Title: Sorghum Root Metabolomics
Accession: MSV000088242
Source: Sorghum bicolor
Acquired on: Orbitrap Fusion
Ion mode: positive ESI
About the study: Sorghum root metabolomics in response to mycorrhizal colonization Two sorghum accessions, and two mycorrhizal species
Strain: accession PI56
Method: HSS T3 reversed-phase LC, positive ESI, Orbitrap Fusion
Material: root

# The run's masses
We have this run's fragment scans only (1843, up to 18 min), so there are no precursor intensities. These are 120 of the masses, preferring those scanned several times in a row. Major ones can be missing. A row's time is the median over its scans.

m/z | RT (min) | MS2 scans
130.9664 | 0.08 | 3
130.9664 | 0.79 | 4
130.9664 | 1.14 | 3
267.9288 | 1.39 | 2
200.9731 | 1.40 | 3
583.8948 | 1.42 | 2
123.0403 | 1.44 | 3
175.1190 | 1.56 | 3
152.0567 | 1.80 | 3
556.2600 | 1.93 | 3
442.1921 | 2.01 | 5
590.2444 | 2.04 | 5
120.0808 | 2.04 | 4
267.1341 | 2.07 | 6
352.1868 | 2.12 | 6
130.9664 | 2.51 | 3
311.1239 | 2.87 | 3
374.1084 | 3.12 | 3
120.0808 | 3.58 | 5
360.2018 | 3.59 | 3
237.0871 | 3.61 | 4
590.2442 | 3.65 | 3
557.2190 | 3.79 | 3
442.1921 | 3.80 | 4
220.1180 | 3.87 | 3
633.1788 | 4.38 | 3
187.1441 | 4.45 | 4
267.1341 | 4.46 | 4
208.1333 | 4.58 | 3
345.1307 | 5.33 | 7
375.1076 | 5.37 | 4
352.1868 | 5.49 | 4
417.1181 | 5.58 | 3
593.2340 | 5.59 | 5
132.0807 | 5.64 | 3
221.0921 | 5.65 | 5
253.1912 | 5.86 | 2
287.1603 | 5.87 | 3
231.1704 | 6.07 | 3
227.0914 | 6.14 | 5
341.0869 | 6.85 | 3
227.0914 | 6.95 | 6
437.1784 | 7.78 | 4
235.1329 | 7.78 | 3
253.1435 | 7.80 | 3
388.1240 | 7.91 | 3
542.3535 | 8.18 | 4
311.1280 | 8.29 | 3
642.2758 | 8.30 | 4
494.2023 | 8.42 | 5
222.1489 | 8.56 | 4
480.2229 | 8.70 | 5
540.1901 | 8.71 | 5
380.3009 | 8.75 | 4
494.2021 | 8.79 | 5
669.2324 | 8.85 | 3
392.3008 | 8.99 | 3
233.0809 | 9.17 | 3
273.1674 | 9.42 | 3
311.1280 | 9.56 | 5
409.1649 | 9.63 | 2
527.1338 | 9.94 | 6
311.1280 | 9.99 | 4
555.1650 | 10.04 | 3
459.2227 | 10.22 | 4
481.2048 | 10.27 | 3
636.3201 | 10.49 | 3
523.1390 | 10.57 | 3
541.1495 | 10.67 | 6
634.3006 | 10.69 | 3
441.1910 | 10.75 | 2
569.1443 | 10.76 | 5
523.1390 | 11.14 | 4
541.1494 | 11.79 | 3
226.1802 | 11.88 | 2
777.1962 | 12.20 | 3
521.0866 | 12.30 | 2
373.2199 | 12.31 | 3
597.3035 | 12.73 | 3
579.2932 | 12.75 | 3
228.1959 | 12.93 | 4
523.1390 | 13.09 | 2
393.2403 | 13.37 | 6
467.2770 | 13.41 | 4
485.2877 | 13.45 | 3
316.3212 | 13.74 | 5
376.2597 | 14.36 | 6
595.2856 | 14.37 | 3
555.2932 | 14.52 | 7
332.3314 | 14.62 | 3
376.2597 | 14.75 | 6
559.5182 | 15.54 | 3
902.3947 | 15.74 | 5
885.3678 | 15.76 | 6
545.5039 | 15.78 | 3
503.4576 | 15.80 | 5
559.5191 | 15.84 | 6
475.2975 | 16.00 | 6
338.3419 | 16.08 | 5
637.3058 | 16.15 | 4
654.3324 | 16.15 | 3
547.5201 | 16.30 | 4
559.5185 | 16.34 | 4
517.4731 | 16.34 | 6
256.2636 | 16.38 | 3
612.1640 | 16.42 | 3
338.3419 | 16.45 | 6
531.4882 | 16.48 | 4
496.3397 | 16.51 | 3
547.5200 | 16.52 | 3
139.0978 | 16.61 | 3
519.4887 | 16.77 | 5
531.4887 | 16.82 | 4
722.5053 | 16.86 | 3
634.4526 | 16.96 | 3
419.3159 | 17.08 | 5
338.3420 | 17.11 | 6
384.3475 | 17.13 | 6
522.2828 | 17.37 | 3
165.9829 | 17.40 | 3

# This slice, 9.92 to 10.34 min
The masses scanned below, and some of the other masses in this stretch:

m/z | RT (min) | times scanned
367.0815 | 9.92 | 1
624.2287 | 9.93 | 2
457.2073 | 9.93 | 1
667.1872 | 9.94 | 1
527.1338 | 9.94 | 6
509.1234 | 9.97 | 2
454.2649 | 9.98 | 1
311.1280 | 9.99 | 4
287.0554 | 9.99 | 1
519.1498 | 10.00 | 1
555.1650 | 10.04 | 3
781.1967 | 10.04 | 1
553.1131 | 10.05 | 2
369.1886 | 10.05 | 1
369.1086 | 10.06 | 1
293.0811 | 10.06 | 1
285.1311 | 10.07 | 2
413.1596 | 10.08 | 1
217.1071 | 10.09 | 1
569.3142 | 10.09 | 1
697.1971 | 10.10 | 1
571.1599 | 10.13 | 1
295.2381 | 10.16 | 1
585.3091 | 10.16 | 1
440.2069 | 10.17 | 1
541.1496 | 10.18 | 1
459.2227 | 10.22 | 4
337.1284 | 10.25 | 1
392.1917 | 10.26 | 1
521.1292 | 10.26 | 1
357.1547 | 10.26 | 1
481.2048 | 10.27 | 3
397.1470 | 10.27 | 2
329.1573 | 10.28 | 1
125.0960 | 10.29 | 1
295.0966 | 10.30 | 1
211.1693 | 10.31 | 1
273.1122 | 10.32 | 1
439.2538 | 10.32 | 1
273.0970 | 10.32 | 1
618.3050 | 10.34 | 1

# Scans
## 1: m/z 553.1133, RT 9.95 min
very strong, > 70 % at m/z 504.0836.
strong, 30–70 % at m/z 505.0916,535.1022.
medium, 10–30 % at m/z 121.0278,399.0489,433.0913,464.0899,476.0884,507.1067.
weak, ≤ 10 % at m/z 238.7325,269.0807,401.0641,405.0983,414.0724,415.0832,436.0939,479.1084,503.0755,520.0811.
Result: Ion C31H21O10+, likely [M+H]+ of C31H20O10; structure open. Confidence 0.90. Class: Anthracenes.
Peak assignments:
  m/z 121.0278 C7H5O2+
  m/z 269.0807 C16H13O4+
  m/z 401.0641 C23H13O7+
  m/z 433.0913 C24H17O8+
  m/z 476.0884 C29H16O7+•
  m/z 504.0836 C30H16O8+•
  m/z 507.1067 C30H19O8+ (loss of CH2O2)

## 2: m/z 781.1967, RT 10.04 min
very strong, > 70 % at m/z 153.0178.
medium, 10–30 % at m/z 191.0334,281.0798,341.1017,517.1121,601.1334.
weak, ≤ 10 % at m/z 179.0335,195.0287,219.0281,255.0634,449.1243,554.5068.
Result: Tentative composition C38H37O18+. Confidence 0.69.
Peak assignments:
  m/z 153.0178 C7H5O4+
  m/z 179.0335 C9H7O4+
  m/z 191.0334 C10H7O4+
  m/z 219.0281 C11H7O5+
  m/z 255.0634 C15H11O4+
  m/z 281.0798 C17H13O4+
  m/z 341.1017 C19H17O6+
  m/z 517.1121 C28H21O10+
  m/z 601.1334 C32H25O12+

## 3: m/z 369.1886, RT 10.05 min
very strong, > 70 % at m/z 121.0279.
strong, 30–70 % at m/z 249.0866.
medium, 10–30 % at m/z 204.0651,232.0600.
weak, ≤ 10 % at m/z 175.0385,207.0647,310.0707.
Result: No annotation.

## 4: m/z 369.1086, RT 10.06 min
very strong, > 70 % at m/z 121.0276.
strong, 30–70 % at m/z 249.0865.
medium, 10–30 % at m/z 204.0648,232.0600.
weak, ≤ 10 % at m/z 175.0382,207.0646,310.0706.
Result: Candidate ion formulas, none certain: C19H17N2O6+, score 0.82; C17H19F2N2O3S+, score 0.13. Top candidate: [M+H]+ of C19H16N2O6. Under C19H17N2O6+: peaks explained: 310.0706 C17H12NO5+, 249.0865 C12H13N2O4+, 232.0600 C12H10NO4+, 207.0646 C11H11O4+, 204.0648 C11H10NO3+, 175.0382 C10H7O3+, 121.0276 C7H5O2+.

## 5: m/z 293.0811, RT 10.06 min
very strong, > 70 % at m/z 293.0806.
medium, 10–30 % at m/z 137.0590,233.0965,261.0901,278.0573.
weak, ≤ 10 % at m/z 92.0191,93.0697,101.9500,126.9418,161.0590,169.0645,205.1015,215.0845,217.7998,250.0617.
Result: Ion C18H13O4+, likely [M+H]+ of C18H12O4; structure open.

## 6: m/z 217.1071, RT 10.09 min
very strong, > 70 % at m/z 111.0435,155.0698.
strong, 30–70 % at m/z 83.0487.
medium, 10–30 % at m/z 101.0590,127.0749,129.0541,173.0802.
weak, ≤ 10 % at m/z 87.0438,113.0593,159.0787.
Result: Ion C10H17O5+, likely [M+H]+ of C10H16O5; structure open. Confidence 0.87.
Peak assignments:
  m/z 83.0487 C5H7O+
  m/z 87.0438 C4H7O2+
  m/z 101.0590 C5H9O2+
  m/z 111.0435 C6H7O2+
  m/z 113.0593 C6H9O2+
  m/z 127.0749 C7H11O2+ (loss of C3H6O3)
  m/z 129.0541 C6H9O3+ (loss of C4H8O2)
  m/z 155.0698 C8H11O3+ (loss of C2H6O2)
  m/z 173.0802 C8H13O4+ (loss of C2H4O)

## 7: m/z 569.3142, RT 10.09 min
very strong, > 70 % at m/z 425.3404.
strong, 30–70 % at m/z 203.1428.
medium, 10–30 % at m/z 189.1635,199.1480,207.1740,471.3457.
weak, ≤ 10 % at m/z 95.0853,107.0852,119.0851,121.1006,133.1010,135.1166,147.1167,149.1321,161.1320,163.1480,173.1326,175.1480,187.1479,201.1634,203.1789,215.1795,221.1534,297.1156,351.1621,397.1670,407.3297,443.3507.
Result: Ion C30H49O8S+, likely [M+H]+ of C30H48O8S; structure open. Confidence 0.88.
Peak assignments:
  m/z 119.0851 C9H11+
  m/z 133.1010 C10H13+
  m/z 135.1166 C10H15+
  m/z 147.1167 C11H15+
  m/z 173.1326 C13H17+
  m/z 175.1480 C13H19+
  m/z 187.1479 C14H19+
  m/z 189.1635 C14H21+
  m/z 199.1480 C15H19+
  m/z 201.1634 C15H21+
  m/z 203.1428 C14H19O+
  m/z 203.1789 C15H23+
  m/z 207.1740 C14H23O+
  m/z 215.1795 C16H23+
  m/z 221.1534 C14H21O2+
  m/z 351.1621 C19H27O4S+
  m/z 397.1670 C20H29O6S+
  m/z 407.3297 C29H43O+
  m/z 425.3404 C29H45O2+
  m/z 443.3507 C29H47O3+
  m/z 471.3457 C30H47O4+ (loss of H2O4S)

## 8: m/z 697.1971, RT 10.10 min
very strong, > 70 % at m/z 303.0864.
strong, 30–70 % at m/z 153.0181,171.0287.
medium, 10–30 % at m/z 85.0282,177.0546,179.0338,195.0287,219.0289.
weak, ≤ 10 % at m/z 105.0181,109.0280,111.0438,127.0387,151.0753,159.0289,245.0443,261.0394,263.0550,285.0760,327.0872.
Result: Composition C31H37O18+; not identified further. Confidence 0.99. Class: Flavonoids.
Peak assignments:
  m/z 85.0282 C4H5O2+
  m/z 127.0387 C6H7O3+
  m/z 151.0753 C9H11O2+
  m/z 153.0181 C7H5O4+
  m/z 171.0287 C7H7O5+
  m/z 177.0546 C10H9O3+
  m/z 179.0338 C9H7O4+
  m/z 195.0287 C9H7O5+
  m/z 219.0289 C11H7O5+
  m/z 245.0443 C13H9O5+
  m/z 261.0394 C13H9O6+
  m/z 263.0550 C13H11O6+

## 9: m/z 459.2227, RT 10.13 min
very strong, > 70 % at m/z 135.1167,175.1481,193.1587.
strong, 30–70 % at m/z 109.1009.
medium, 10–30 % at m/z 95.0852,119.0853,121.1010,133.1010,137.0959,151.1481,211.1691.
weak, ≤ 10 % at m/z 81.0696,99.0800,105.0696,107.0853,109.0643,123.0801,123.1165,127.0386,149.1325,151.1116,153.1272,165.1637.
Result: [M+H]+ of C22H34O10; a weak lead is CC1=CC(=O)CC(C)(C)C1CCC(C)OC1OC(COC(=O)CC(=O)O)C(O)C(O)C1O or something close to it. Confidence 0.69. Class: Fatty Acyls.
Peak assignments:
  m/z 81.0696 C6H9+
  m/z 95.0852 C7H11+
  m/z 107.0853 C8H11+
  m/z 109.1009 C8H13+
  m/z 119.0853 C9H11+
  m/z 121.1010 C9H13+
  m/z 123.0801 C8H11O+
  m/z 123.1165 C9H15+
  m/z 133.1010 C10H13+
  m/z 135.1167 C10H15+
  m/z 137.0959 C9H13O+
  m/z 149.1325 C11H17+
  m/z 151.1116 C10H15O+
  m/z 151.1481 C11H19+
  m/z 165.1637 C12H21+
  m/z 175.1481 C13H19+
  m/z 193.1587 C13H21O+
  m/z 211.1691 C13H23O2+

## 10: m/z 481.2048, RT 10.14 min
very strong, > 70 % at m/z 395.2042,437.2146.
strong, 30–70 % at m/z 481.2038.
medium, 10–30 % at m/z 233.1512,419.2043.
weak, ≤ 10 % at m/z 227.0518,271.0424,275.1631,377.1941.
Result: Comes out with scan 9, and together they fit one molecule, C22H34O10, as [M+H]+ there and [M+Na]+ here. So this ion is probably C22H34NaO10+.

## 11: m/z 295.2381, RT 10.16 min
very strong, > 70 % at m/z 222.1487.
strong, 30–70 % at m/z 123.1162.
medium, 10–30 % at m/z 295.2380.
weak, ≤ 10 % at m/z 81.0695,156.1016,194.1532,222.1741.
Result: Ion C17H31N2O2+, likely [M+H]+ of C17H30N2O2; structure open. Confidence 0.99.
Chance of each structure for C17H30N2O2 [M+H]+:
  CC1(C)CC(N2C(=O)CC(C(C)(C)C)C2=O)CC(C)(C)N1 0.07
  CCC(C)C1CC(=O)N(C2CC(C)(C)NC(C)(C)C2)C1=O 0.05
  CCCCC1CC(=O)N(C2CC(C)(C)NC(C)(C)C2)C1=O 0.04
  CC(C)CC1CC(=O)N(C2CC(C)(C)NC(C)(C)C2)C1=O 0.03
  none of these 0.81
Peak assignments:
  m/z 81.0695 C6H9+
  m/z 123.1162 C9H15+
  m/z 156.1016 C8H14NO2+
  m/z 222.1487 C13H20NO2+ (loss of C4H11N)
  m/z 295.2380 precursor

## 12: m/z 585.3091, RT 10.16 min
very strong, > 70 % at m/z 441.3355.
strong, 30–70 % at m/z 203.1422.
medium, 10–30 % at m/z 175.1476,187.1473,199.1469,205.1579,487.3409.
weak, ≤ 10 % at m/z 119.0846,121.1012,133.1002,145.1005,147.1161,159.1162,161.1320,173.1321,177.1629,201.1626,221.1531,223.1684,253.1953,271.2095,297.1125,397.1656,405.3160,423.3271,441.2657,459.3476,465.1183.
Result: Ion C30H49O9S+, likely [M+H]+ of C30H48O9S; structure open. Confidence 0.75.
Peak assignments:
  m/z 119.0846 C9H11+
  m/z 133.1002 C10H13+
  m/z 145.1005 C11H13+
  m/z 147.1161 C11H15+
  m/z 159.1162 C12H15+
  m/z 173.1321 C13H17+
  m/z 175.1476 C13H19+
  m/z 177.1629 C13H21+
  m/z 187.1473 C14H19+
  m/z 199.1469 C15H19+
  m/z 201.1626 C15H21+
  m/z 203.1422 C14H19O+
  m/z 205.1579 C14H21O+
  m/z 223.1684 C14H23O2+
  m/z 397.1656 C20H29O6S+
  m/z 405.3160 C26H45OS+
  m/z 423.3271 C26H47O2S+
  m/z 441.2657 C24H41O5S+
  m/z 441.3355 C29H45O3+
  m/z 487.3409 C30H47O5+ (loss of H2O4S)

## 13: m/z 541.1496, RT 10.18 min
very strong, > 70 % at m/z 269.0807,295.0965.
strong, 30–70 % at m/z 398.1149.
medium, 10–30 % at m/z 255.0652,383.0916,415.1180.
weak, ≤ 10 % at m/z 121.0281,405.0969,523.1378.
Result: No confident match or formula.

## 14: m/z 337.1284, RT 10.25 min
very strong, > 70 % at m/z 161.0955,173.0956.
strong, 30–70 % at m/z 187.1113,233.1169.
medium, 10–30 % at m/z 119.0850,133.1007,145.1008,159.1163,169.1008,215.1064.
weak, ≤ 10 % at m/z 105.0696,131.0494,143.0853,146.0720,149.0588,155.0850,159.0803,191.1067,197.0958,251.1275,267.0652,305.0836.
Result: Ion C17H21O7+, likely [M+H]+ of C17H20O7; structure open. Confidence 0.96.
Peak assignments:
  m/z 105.0696 C8H9+
  m/z 119.0850 C9H11+
  m/z 131.0494 C9H7O+
  m/z 133.1007 C10H13+
  m/z 143.0853 C11H11+
  m/z 145.1008 C11H13+
  m/z 149.0588 C9H9O2+
  m/z 159.0803 C11H11O+
  m/z 159.1163 C12H15+
  m/z 161.0955 C11H13O+
  m/z 169.1008 C13H13+
  m/z 173.0956 C12H13O+
  m/z 187.1113 C13H15O+
  m/z 197.0958 C14H13O+
  m/z 215.1064 C14H15O2+
  m/z 233.1169 C14H17O3+
  m/z 251.1275 C14H19O4+ (loss of C3H2O3)

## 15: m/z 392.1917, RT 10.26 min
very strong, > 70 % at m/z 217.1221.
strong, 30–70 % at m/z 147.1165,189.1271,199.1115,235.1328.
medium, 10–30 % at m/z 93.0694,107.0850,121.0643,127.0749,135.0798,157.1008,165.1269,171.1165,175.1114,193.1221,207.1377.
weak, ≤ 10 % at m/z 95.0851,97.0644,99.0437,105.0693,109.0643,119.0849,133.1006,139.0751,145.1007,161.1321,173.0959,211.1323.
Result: [M+NH4]+ of C17H26O9; probably CC(CC=CCC(C)C(CC(=O)O)OC(=O)CC(=O)O)C(O)CC(=O)O or a near isomer. Confidence 0.73.
Peak assignments:
  m/z 93.0694 C7H9+
  m/z 95.0851 C7H11+
  m/z 97.0644 C6H9O+
  m/z 99.0437 C5H7O2+
  m/z 105.0693 C8H9+
  m/z 107.0850 C8H11+
  m/z 109.0643 C7H9O+
  m/z 119.0849 C9H11+
  m/z 121.0643 C8H9O+
  m/z 127.0749 C7H11O2+
  m/z 133.1006 C10H13+
  m/z 135.0798 C9H11O+
  m/z 139.0751 C8H11O2+
  m/z 145.1007 C11H13+
  m/z 147.1165 C11H15+
  m/z 157.1008 C12H13+
  m/z 161.1321 C12H17+
  m/z 165.1269 C11H17O+
  m/z 171.1165 C13H15+
  m/z 173.0959 C12H13O+
  m/z 175.1114 C12H15O+
  m/z 189.1271 C13H17O+
  m/z 193.1221 C12H17O2+
  m/z 199.1115 C14H15O+
  m/z 207.1377 C13H19O2+
  m/z 211.1323 C12H19O3+
  m/z 217.1221 C14H17O2+
  m/z 235.1328 C14H19O3+

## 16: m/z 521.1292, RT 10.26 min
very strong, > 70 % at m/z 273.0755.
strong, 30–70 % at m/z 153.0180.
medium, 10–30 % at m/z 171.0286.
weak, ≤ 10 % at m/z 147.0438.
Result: Composition C24H25O13+; not identified further. Confidence 1.00. Class: Flavonoids.
Peak assignments:
  m/z 147.0438 C9H7O2+
  m/z 153.0180 C7H5O4+
  m/z 171.0286 C7H7O5+
  m/z 273.0755 C15H13O5+

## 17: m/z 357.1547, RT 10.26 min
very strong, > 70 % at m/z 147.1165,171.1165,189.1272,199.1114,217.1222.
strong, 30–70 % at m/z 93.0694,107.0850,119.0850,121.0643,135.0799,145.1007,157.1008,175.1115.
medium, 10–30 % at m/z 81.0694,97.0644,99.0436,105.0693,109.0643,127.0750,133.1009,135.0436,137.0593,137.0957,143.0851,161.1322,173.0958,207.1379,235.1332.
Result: Comes out with scan 15, and together they fit one molecule, C17H26O9, as [M+NH4]+ there and [M+H-H2O]+ here. The ion is then C17H25O8+.
Peak assignments:
  m/z 81.0694 C6H9+
  m/z 93.0694 C7H9+
  m/z 97.0644 C6H9O+
  m/z 99.0436 C5H7O2+
  m/z 105.0693 C8H9+
  m/z 107.0850 C8H11+
  m/z 109.0643 C7H9O+
  m/z 119.0850 C9H11+
  m/z 121.0643 C8H9O+
  m/z 127.0750 C7H11O2+
  m/z 133.1009 C10H13+
  m/z 135.0436 C8H7O2+
  m/z 135.0799 C9H11O+
  m/z 137.0593 C8H9O2+
  m/z 137.0957 C9H13O+
  m/z 143.0851 C11H11+
  m/z 145.1007 C11H13+
  m/z 147.1165 C11H15+
  m/z 157.1008 C12H13+
  m/z 161.1322 C12H17+
  m/z 171.1165 C13H15+
  m/z 173.0958 C12H13O+
  m/z 175.1115 C12H15O+
  m/z 189.1272 C13H17O+
  m/z 199.1114 C14H15O+
  m/z 207.1379 C13H19O2+
  m/z 217.1222 C14H17O2+

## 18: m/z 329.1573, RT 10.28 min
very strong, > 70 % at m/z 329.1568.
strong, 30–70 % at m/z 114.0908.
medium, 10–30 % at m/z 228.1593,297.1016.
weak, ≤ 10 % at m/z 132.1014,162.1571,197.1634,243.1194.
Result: Tentative composition C14H26NaO7+.

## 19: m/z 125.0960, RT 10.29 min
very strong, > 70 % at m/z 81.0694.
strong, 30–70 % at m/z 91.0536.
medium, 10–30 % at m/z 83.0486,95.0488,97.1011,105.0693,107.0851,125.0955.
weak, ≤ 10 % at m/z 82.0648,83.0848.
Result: Ion C8H13O+, likely [M+H]+ of C8H12O; structure open. Confidence 0.92.
Chance of each structure for C8H12O [M+H]+:
  3,4-dimethyl-2-methylidenecyclopentan-1-one, C=C1C(=O)CC(C)C1C 0.06
  4,4-dimethyl-2-methylidenecyclopentan-1-one, C=C1CC(C)(C)CC1=O 0.04
  none of these 0.90
Peak assignments:
  m/z 81.0694 C6H9+ (loss of C2H4O)
  m/z 83.0486 C5H7O+ (loss of C3H6)
  m/z 83.0848 C6H11+ (loss of C2H2O)
  m/z 91.0536 C7H7+
  m/z 95.0488 C6H7O+ (loss of C2H6)
  m/z 97.1011 C7H13+ (loss of CO)
  m/z 107.0851 C8H11+ (loss of H2O)
  m/z 125.0955 precursor

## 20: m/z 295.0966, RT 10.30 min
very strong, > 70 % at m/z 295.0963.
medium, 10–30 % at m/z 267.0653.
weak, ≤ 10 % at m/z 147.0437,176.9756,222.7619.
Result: Ion C18H15O4+, likely [M+H]+ of C18H14O4; structure open.

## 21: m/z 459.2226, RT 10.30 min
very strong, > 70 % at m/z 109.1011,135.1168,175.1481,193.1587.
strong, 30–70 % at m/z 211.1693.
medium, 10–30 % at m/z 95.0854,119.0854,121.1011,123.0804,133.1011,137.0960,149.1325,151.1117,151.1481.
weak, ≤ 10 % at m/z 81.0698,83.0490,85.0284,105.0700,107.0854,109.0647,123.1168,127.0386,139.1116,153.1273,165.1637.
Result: [M+H]+ of C22H34O10; a weak lead is CC1=CC(=O)CC(C)(C)C1CCC(C)OC1OC(COC(=O)CC(=O)O)C(O)C(O)C1O or something close to it. Confidence 0.69. Class: Fatty Acyls.
Peak assignments:
  m/z 81.0698 C6H9+
  m/z 83.0490 C5H7O+
  m/z 85.0284 C4H5O2+
  m/z 95.0854 C7H11+
  m/z 107.0854 C8H11+
  m/z 109.0647 C7H9O+
  m/z 109.1011 C8H13+
  m/z 119.0854 C9H11+
  m/z 121.1011 C9H13+
  m/z 123.0804 C8H11O+
  m/z 123.1168 C9H15+
  m/z 127.0386 C6H7O3+
  m/z 133.1011 C10H13+
  m/z 135.1168 C10H15+
  m/z 137.0960 C9H13O+
  m/z 139.1116 C9H15O+
  m/z 149.1325 C11H17+
  m/z 151.1117 C10H15O+
  m/z 151.1481 C11H19+
  m/z 153.1273 C10H17O+
  m/z 165.1637 C12H21+
  m/z 175.1481 C13H19+
  m/z 193.1587 C13H21O+
  m/z 211.1693 C13H23O2+

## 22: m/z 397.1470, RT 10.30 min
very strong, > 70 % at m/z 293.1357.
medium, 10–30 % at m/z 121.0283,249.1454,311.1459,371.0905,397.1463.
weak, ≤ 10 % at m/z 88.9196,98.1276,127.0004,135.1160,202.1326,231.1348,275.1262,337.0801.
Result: Comes out with scan 15, and the two masses fit one molecule, C17H26O9, as [M+NH4]+ there and [M+Na]+ here. The ion is then C17H26NaO9+.
Peak assignments:
  m/z 121.0283 C7H5O2+
  m/z 127.0004 C3H4NaO4+
  m/z 135.1160 C10H15+
  m/z 231.1348 C13H20NaO2+
  m/z 249.1454 C13H22NaO3+
  m/z 275.1262 C16H19O4+
  m/z 293.1357 C14H22NaO5+
  m/z 311.1459 C14H24NaO6+ (loss of C3H2O3)
  m/z 397.1463 precursor

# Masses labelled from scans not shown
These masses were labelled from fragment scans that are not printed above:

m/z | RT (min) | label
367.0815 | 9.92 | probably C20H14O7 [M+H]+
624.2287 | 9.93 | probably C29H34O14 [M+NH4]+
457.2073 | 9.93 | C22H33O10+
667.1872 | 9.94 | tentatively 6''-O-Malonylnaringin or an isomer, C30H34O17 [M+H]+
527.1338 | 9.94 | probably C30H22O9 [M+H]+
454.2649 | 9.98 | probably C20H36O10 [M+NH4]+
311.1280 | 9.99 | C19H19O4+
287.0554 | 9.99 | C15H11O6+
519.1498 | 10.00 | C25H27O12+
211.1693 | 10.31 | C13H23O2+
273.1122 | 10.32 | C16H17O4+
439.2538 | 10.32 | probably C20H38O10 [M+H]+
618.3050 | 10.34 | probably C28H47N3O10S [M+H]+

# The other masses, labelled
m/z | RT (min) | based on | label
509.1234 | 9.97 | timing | probably [M+H-H2O]+ of the molecule that gives 527.1338 (C30H22O9)
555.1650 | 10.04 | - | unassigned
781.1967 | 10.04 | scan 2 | tentatively C38H37O18+
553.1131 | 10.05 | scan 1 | probably C31H20O10 [M+H]+
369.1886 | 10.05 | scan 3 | unassigned
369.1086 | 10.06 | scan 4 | unassigned
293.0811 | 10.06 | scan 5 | probably C18H12O4 [M+H]+
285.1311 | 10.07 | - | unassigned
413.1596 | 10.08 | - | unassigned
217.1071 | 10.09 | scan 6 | probably C10H16O5 [M+H]+
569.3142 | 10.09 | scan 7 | probably C30H48O8S [M+H]+
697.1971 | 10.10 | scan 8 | C31H37O18+
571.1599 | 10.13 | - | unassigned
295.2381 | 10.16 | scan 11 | probably C17H30N2O2 [M+H]+
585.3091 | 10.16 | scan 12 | probably C30H48O9S [M+H]+
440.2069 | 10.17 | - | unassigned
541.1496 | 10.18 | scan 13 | unassigned
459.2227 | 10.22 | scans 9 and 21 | tentatively CC1=CC(=O)CC(C)(C)C1CCC(C)OC1OC(COC(=O)CC(=O)O)C(O)C(O)C1O or an isomer, C22H34O10 [M+H]+
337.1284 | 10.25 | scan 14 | probably C17H20O7 [M+H]+
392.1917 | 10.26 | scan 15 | likely CC(CC=CCC(C)C(CC(=O)O)OC(=O)CC(=O)O)C(O)CC(=O)O or an isomer, C17H26O9 [M+NH4]+
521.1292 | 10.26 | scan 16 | C24H25O13+
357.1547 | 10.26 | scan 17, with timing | probably [M+H-H2O]+ of the molecule that gives 392.1917 (C17H26O9)
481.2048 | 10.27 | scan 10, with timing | probably [M+Na]+ of the molecule that gives 459.2227 (C22H34O10)
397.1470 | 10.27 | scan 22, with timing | probably [M+Na]+ of the molecule that gives 392.1917 (C17H26O9)
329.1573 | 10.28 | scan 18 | tentatively C14H26NaO7+
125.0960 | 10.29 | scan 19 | probably C8H12O [M+H]+
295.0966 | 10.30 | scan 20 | probably C18H14O4 [M+H]+
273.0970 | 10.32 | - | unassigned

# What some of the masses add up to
- At 9.94 min, 2 masses probably come from one molecule, C30H22O9: 527.1338 [M+H]+ and 509.1234 [M+H-H2O]+.
- At 10.22 min, 2 masses probably come from one molecule, tentatively CC1=CC(=O)CC(C)(C)C1CCC(C)OC1OC(COC(=O)CC(=O)O)C(O)C(O)C1O or an isomer (C22H34O10): 459.2227 [M+H]+ and 481.2048 [M+Na]+.
- At 10.26 min, 3 masses probably come from one molecule, likely CC(CC=CCC(C)C(CC(=O)O)OC(=O)CC(=O)O)C(O)CC(=O)O or an isomer (C17H26O9): 392.1917 [M+NH4]+, 397.1470 [M+Na]+ and 357.1547 [M+H-H2O]+.